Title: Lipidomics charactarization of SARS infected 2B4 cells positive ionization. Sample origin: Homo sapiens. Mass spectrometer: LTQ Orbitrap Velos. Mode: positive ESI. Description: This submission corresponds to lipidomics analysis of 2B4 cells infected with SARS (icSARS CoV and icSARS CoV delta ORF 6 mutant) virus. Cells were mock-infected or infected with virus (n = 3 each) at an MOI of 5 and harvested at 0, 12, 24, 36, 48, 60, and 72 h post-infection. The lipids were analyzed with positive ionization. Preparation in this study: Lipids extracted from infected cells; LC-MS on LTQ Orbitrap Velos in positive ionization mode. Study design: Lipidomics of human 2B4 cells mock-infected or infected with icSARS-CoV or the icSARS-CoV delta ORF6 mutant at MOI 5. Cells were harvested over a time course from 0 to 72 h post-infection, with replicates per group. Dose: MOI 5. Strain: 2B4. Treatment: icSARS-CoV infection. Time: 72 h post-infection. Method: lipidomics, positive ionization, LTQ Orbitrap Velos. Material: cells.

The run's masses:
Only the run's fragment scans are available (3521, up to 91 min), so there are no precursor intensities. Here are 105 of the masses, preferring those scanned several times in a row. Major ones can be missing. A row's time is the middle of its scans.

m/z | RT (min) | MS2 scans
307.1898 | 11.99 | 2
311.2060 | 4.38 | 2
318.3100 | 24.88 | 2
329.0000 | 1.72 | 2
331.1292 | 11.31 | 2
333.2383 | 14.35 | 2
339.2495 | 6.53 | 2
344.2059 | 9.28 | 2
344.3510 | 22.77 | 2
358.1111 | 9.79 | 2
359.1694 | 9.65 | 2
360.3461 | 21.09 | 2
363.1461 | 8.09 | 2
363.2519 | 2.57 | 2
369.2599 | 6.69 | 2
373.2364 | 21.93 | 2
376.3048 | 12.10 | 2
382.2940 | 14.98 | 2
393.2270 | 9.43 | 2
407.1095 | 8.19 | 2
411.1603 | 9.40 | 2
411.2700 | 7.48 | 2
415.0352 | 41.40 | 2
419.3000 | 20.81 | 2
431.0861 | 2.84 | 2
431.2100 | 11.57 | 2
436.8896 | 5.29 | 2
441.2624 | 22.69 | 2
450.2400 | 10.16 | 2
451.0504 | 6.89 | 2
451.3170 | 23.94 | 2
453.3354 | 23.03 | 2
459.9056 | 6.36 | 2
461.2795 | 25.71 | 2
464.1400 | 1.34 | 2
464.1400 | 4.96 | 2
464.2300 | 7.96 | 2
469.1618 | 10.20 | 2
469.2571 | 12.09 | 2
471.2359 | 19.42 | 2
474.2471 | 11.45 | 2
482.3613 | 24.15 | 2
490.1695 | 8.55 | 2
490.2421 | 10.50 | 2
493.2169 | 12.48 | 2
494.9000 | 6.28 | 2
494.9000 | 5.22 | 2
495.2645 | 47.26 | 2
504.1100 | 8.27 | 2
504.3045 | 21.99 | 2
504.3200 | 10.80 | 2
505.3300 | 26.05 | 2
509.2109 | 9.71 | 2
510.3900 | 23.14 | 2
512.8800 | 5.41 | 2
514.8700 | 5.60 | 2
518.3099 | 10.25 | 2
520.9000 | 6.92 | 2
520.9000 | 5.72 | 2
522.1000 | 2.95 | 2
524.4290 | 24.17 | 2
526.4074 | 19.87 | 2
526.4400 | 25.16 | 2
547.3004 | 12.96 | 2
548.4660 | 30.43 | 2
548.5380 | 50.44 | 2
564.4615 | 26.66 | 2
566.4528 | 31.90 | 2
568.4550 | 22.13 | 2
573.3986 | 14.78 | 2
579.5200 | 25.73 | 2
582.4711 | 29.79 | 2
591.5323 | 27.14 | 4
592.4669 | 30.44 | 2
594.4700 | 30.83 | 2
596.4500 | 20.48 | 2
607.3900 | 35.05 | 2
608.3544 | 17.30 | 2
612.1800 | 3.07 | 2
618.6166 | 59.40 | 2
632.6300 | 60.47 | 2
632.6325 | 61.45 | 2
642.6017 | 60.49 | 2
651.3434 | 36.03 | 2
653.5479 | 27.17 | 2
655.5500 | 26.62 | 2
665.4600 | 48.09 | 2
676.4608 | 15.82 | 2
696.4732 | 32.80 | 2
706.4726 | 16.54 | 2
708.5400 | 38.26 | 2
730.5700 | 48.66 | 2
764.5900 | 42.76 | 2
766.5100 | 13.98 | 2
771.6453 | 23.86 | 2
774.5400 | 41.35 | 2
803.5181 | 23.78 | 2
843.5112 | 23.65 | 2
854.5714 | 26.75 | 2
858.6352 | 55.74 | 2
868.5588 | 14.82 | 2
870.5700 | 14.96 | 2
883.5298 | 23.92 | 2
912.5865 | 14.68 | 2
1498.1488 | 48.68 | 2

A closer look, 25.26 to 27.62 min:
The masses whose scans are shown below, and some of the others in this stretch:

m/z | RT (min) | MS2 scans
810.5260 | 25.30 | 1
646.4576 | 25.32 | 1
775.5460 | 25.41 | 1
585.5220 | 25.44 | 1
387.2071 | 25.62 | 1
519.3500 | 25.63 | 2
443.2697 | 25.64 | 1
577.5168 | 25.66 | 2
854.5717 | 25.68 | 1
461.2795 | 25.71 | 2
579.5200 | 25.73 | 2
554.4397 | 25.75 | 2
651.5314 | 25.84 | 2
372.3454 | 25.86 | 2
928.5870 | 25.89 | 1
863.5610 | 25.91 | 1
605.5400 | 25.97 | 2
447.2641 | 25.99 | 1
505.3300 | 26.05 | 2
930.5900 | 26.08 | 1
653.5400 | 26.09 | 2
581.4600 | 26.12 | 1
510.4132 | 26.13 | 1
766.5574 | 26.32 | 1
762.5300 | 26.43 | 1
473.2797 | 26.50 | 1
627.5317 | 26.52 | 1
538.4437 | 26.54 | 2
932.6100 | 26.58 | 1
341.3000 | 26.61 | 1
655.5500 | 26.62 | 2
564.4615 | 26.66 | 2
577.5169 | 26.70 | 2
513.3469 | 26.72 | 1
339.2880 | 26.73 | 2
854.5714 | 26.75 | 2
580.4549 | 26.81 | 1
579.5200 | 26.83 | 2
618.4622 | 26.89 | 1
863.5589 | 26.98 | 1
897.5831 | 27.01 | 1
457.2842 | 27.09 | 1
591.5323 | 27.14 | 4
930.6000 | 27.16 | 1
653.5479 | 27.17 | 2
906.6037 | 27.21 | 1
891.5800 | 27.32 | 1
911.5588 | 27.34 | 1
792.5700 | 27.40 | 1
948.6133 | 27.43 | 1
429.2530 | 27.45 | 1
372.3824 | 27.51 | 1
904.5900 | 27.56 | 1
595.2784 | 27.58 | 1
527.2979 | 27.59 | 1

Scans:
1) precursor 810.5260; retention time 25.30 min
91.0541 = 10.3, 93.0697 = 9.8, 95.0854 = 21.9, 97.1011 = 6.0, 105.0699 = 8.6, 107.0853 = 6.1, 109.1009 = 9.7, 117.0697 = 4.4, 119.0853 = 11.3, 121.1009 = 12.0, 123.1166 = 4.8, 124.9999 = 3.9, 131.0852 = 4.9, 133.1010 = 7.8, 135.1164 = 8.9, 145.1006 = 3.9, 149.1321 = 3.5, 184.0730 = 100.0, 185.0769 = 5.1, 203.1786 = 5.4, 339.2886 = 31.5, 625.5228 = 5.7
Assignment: C44H77NO10P+; most likely C44H76NO10P as [M+H]+. No structure assigned. (p = 0.97). Class: Glycerophospholipids.
Fragment ions: 339.2886 C21H39O3+; 203.1786 C15H23+; 184.0730 C5H15NO4P+; 135.1164 C10H15+; 133.1010 C10H13+; 131.0852 C10H11+; 123.1166 C9H15+; 121.1009 C9H13+; 119.0853 C9H11+; 117.0697 C9H9+; 109.1009 C8H13+; 107.0853 C8H11+; 105.0699 C8H9+; 97.1011 C7H13+; 95.0854 C7H11+; 93.0697 C7H9+; 91.0541 C7H7+

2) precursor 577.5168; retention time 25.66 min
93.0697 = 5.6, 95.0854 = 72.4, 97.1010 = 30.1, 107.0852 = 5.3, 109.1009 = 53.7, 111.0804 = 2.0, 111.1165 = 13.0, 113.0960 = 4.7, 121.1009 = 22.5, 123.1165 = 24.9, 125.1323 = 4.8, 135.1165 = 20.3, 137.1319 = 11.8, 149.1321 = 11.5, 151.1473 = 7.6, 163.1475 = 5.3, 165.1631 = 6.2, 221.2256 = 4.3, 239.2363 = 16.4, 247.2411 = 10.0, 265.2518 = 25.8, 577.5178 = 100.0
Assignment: Composition C37H69O4+; not identified further. (p = 1.00). Class: Glycerolipids.
Fragment ions: 577.5178 C37H69O4+ precursor; 265.2518 C18H33O+; 247.2411 C18H31+; 239.2363 C16H31O+; 221.2256 C16H29+; 165.1631 C12H21+; 163.1475 C12H19+; 151.1473 C11H19+; 149.1321 C11H17+; 137.1319 C10H17+; 135.1165 C10H15+; 125.1323 C9H17+; 123.1165 C9H15+; 121.1009 C9H13+; 113.0960 C7H13O+; 111.1165 C8H15+; 109.1009 C8H13+; 107.0852 C8H11+; 97.1010 C7H13+; 95.0854 C7H11+; 93.0697 C7H9+

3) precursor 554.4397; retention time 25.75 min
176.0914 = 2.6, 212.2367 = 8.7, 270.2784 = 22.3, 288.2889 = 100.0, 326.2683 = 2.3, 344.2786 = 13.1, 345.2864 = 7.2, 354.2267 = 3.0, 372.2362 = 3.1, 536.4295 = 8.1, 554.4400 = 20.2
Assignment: Best ion formula, uncertain: C32H60NO6+. (p = 0.82).
Fragment ions: 554.4400 C32H60NO6+ precursor; 536.4295 C32H58NO5+ (H2O lost); 344.2786 C19H38NO4+; 288.2889 C17H38NO2+; 270.2784 C17H36NO+; 212.2367 C14H30N+

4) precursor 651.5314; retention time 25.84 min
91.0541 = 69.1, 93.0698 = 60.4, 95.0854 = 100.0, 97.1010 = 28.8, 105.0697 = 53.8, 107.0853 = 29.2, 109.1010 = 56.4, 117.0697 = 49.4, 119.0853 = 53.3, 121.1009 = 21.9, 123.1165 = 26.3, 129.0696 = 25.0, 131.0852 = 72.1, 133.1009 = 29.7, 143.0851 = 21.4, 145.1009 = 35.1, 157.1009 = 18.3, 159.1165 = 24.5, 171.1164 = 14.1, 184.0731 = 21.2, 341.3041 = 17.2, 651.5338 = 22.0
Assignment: C43H71O4+; most likely C43H72O5 as [M+H-H2O]+. No structure assigned. (p = 0.95). Class: Glycerolipids.
Fragment ions: 651.5338 C43H71O4+ precursor; 341.3041 C21H41O3+; 171.1164 C13H15+; 159.1165 C12H15+; 157.1009 C12H13+; 145.1009 C11H13+; 143.0851 C11H11+; 133.1009 C10H13+; 131.0852 C10H11+; 129.0696 C10H9+; 123.1165 C9H15+; 121.1009 C9H13+; 119.0853 C9H11+; 117.0697 C9H9+; 109.1010 C8H13+; 107.0853 C8H11+; 105.0697 C8H9+; 97.1010 C7H13+; 95.0854 C7H11+; 93.0698 C7H9+; 91.0541 C7H7+

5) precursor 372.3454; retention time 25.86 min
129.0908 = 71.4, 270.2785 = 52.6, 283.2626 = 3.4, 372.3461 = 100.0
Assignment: Best ion formula, uncertain: C22H46NO3+. (p = 0.88).
Fragment ions: 372.3461 C22H46NO3+ precursor; 283.2626 C18H35O2+ (C4H11NO lost); 270.2785 C17H36NO+; 129.0908 C7H13O2+

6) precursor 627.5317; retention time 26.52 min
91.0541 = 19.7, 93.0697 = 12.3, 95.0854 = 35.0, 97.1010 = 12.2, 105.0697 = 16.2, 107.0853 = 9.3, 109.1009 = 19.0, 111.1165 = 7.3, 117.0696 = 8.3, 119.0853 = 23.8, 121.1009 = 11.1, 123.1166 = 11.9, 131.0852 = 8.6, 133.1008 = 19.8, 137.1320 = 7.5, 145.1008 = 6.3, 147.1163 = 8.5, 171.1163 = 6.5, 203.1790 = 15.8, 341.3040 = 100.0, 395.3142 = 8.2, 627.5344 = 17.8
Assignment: C41H71O4+; most likely C41H72O5 as [M+H-H2O]+. No structure assigned. (p = 0.95). Class: Glycerolipids.
Fragment ions: 627.5344 C41H71O4+ precursor; 395.3142 C24H43O4+; 341.3040 C21H41O3+; 203.1790 C15H23+; 171.1163 C13H15+; 147.1163 C11H15+; 145.1008 C11H13+; 137.1320 C10H17+; 133.1008 C10H13+; 131.0852 C10H11+; 123.1166 C9H15+; 121.1009 C9H13+; 119.0853 C9H11+; 117.0696 C9H9+; 111.1165 C8H15+; 109.1009 C8H13+; 107.0853 C8H11+; 105.0697 C8H9+; 97.1010 C7H13+; 95.0854 C7H11+; 93.0697 C7H9+; 91.0541 C7H7+

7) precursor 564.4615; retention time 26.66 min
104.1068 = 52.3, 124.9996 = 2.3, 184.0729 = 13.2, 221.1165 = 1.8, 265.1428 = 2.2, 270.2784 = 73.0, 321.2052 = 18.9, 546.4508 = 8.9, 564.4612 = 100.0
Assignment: C34H62NO5+ fits the precursor's mass; [M+H]+ of C34H61NO5. Structure not assigned.
Fragment ions: 564.4612 C34H62NO5+ precursor; 546.4508 C34H60NO4+ (H2O lost); 321.2052 C19H29O4+; 270.2784 C17H36NO+; 104.1068 C5H14NO+

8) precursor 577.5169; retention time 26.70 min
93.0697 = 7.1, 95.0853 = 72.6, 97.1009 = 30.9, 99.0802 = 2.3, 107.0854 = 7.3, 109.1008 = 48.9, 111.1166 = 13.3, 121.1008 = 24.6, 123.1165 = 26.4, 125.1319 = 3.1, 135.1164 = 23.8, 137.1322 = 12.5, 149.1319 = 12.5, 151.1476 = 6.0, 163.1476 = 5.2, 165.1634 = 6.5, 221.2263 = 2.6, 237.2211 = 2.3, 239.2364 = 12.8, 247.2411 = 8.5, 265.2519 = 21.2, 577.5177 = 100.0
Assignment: Composition C37H69O4+; not identified further. (p = 1.00). Class: Glycerolipids.
Fragment ions: 577.5177 C37H69O4+ precursor; 265.2519 C18H33O+; 247.2411 C18H31+; 239.2364 C16H31O+; 165.1634 C12H21+; 163.1476 C12H19+; 151.1476 C11H19+; 149.1319 C11H17+; 137.1322 C10H17+; 135.1164 C10H15+; 125.1319 C9H17+; 123.1165 C9H15+; 121.1008 C9H13+; 111.1166 C8H15+; 109.1008 C8H13+; 107.0854 C8H11+; 97.1009 C7H13+; 95.0853 C7H11+; 93.0697 C7H9+

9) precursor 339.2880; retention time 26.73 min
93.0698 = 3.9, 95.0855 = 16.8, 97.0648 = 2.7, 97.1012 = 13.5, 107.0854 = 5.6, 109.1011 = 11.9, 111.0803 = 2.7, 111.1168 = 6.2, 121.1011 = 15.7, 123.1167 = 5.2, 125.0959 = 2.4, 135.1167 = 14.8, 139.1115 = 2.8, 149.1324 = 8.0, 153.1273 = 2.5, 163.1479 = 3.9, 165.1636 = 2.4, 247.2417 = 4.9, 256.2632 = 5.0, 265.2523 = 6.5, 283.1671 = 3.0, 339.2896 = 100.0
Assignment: Composition C21H39O3+; not identified further. (p = 1.00).
Fragment ions: 339.2896 C21H39O3+ precursor; 265.2523 C18H33O+ (C3H6O2 lost); 247.2417 C18H31+ (C3H8O3 lost); 165.1636 C12H21+; 163.1479 C12H19+; 153.1273 C10H17O+; 149.1324 C11H17+; 139.1115 C9H15O+; 135.1167 C10H15+; 125.0959 C8H13O+; 123.1167 C9H15+; 121.1011 C9H13+; 111.1168 C8H15+; 111.0803 C7H11O+; 109.1011 C8H13+; 107.0854 C8H11+; 97.1012 C7H13+; 97.0648 C6H9O+; 95.0855 C7H11+; 93.0698 C7H9+

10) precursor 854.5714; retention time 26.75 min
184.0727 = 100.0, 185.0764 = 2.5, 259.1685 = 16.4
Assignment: PC 42:10, C50H80NO8P, [M+H]+; phosphatidylcholine by its class-specific fragments.
Fragment ions: 259.1685 C17H23O2+; 184.0727 C5H15NO4P+

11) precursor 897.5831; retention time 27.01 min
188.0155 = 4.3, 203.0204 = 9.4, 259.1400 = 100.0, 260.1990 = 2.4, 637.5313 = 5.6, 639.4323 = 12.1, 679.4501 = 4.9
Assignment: Best ion formula, uncertain: C49H86O12P+. Another ion of the same compound would help confirm this. Some main peaks are unassigned, so the spectrum may be mixed.

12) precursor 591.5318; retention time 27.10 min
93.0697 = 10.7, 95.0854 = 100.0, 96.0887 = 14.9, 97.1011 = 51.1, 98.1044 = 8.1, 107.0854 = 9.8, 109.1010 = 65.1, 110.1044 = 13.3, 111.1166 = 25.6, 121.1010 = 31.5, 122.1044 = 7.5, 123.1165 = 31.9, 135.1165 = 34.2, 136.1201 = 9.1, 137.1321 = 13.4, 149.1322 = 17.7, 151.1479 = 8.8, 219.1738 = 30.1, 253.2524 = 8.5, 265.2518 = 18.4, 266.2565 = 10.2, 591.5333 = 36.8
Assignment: C38H71O4+; most likely C38H72O5 as [M+H-H2O]+. No structure assigned. (p = 0.92). Class: Glycerolipids.
Fragment ions: 591.5333 C38H71O4+ precursor; 265.2518 C18H33O+; 253.2524 C17H33O+; 219.1738 C15H23O+; 151.1479 C11H19+; 149.1322 C11H17+; 137.1321 C10H17+; 135.1165 C10H15+; 123.1165 C9H15+; 121.1010 C9H13+; 111.1166 C8H15+; 109.1010 C8H13+; 107.0854 C8H11+; 97.1011 C7H13+; 95.0854 C7H11+; 93.0697 C7H9+

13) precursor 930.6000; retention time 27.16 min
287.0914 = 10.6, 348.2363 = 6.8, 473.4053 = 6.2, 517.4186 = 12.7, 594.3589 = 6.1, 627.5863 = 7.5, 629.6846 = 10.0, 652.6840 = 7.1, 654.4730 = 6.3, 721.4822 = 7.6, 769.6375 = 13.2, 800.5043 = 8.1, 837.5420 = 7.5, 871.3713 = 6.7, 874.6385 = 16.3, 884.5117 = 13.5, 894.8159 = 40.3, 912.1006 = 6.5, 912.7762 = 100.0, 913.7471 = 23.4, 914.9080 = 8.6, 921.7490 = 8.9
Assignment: Best ion formula, uncertain: C49H89NO13P+. This scan alone may not settle the call. Some main peaks are unassigned, so the spectrum may be mixed.

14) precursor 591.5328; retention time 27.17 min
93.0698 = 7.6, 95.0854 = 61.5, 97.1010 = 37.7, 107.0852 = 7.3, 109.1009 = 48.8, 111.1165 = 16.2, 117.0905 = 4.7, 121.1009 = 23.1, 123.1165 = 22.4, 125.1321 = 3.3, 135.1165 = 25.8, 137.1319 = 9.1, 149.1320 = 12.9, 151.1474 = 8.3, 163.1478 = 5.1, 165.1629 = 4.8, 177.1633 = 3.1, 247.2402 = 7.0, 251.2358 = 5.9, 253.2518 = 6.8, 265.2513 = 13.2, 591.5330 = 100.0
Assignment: C38H71O4+; most likely C38H72O5 as [M+H-H2O]+. No structure assigned. (p = 0.95). Class: Glycerolipids.
Fragment ions: 591.5330 C38H71O4+ precursor; 265.2513 C18H33O+; 253.2518 C17H33O+; 251.2358 C17H31O+; 247.2402 C18H31+; 177.1633 C13H21+; 165.1629 C12H21+; 163.1478 C12H19+; 151.1474 C11H19+; 149.1320 C11H17+; 137.1319 C10H17+; 135.1165 C10H15+; 125.1321 C9H17+; 123.1165 C9H15+; 121.1009 C9H13+; 117.0905 C6H13O2+; 111.1165 C8H15+; 109.1009 C8H13+; 107.0852 C8H11+; 97.1010 C7H13+; 95.0854 C7H11+; 93.0698 C7H9+

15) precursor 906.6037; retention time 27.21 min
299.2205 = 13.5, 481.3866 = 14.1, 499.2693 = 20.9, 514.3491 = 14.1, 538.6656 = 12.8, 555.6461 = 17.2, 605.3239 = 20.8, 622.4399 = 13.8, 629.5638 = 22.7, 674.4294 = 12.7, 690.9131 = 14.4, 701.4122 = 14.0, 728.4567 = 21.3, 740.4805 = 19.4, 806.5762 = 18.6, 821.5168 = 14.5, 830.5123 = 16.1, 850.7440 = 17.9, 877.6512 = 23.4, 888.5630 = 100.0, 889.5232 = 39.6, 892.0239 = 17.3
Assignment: Best ion formula, uncertain: C47H89NO13P+. Another ion of the same compound would help confirm this.

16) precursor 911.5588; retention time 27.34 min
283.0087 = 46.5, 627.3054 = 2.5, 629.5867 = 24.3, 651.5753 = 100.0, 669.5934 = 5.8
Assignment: Best ion formula, uncertain: C47H85NaO13P+. This scan alone may not settle the call.

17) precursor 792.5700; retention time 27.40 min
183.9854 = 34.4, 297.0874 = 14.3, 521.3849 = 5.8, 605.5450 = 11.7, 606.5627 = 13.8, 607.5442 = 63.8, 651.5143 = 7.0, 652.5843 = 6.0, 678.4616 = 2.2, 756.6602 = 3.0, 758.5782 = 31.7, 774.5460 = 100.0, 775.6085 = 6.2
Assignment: Composition C42H83NO10P+; not identified further. This scan alone may not settle the call.

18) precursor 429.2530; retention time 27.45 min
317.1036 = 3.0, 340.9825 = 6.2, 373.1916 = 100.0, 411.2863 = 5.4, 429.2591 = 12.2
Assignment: Losses from the precursor: C4H8 to 373.1916. Tentative formulas, best first: C28H33N2O2+, score 0.31.

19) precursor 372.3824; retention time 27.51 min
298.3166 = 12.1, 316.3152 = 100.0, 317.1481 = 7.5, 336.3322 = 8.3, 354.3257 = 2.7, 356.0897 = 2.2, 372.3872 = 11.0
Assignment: Composition C23H50NO2+; not identified further. This scan alone may not settle the call. Some main peaks are unassigned, so the spectrum may be mixed.

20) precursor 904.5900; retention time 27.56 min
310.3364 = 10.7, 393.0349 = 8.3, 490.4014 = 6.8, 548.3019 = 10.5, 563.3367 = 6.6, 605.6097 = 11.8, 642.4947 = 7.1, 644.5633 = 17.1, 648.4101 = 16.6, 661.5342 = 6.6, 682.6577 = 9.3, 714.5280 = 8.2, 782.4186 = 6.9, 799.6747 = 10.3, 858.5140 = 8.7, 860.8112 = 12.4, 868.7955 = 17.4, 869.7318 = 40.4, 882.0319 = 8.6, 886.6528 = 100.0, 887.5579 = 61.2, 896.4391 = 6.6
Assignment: Best ion formula, uncertain: C47H87NO13P+. This scan alone may not settle the call. Some main peaks are unassigned, so the spectrum may be mixed.

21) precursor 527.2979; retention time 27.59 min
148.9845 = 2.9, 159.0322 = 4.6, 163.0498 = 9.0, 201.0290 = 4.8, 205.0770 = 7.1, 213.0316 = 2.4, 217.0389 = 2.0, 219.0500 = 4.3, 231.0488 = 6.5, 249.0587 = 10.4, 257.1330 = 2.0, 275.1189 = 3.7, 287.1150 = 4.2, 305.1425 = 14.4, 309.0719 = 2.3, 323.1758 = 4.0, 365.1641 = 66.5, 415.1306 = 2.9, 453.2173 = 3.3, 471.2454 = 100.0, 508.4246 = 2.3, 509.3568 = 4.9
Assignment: Best ion formula, uncertain: C31H43O7+. This scan alone may not settle the call. Some main peaks are unassigned, so the spectrum may be mixed.

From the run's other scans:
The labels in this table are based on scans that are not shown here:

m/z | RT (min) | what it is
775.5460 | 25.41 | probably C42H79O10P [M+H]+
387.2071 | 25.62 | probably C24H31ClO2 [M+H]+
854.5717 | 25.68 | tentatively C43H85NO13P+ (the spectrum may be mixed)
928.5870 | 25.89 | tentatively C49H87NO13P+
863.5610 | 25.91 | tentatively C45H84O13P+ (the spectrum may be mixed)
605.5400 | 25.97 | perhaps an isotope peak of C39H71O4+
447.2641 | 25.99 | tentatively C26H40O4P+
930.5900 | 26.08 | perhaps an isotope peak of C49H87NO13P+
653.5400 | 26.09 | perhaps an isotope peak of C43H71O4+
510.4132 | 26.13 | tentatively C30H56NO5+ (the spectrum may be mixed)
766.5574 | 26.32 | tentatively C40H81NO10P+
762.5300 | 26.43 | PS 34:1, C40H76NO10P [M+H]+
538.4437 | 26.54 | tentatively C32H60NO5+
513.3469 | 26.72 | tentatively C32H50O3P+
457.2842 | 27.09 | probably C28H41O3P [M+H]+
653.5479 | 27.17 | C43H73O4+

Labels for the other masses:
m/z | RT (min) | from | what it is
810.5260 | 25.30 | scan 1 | probably C44H76NO10P [M+H]+
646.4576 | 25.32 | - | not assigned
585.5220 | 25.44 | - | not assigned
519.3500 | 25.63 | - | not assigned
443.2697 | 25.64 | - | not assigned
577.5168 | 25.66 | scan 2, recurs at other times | C37H69O4+ (perhaps background, or a peak's tail)
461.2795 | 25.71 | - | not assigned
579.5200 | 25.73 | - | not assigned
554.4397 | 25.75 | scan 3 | tentatively C32H60NO6+
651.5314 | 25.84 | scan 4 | probably C43H72O5 [M+H-H2O]+
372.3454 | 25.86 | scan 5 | tentatively C22H46NO3+
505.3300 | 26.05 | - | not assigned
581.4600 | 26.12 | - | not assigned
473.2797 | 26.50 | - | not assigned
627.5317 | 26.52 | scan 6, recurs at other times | probably C41H72O5 [M+H-H2O]+ (perhaps background, or a peak's tail)
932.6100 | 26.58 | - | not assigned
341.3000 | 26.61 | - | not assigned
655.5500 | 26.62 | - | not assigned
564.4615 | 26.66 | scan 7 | probably C34H61NO5 [M+H]+
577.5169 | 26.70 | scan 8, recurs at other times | C37H69O4+ (perhaps background, or a peak's tail)
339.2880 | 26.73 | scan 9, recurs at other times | C21H39O3+ (perhaps background, or a peak's tail)
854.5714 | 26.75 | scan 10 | PC 42:10, C50H80NO8P [M+H]+
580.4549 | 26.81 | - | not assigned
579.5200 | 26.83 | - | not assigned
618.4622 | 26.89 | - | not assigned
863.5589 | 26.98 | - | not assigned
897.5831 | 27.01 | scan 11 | tentatively C49H86O12P+ (the spectrum may be mixed)
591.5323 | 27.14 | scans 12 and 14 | probably C38H72O5 [M+H-H2O]+
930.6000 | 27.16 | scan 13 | tentatively C49H89NO13P+ (the spectrum may be mixed)
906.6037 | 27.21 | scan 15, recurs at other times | tentatively C47H89NO13P+ (perhaps background, or a peak's tail)
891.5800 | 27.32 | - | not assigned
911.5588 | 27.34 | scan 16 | tentatively C47H85NaO13P+
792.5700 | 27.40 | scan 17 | probably C42H83NO10P+
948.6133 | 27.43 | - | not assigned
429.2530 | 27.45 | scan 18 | not assigned
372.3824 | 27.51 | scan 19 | probably C23H50NO2+ (the spectrum may be mixed)
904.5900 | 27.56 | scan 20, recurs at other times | tentatively C47H87NO13P+ (the spectrum may be mixed) (perhaps background, or a peak's tail)
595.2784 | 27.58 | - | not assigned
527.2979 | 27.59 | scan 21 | tentatively C31H43O7+ (the spectrum may be mixed)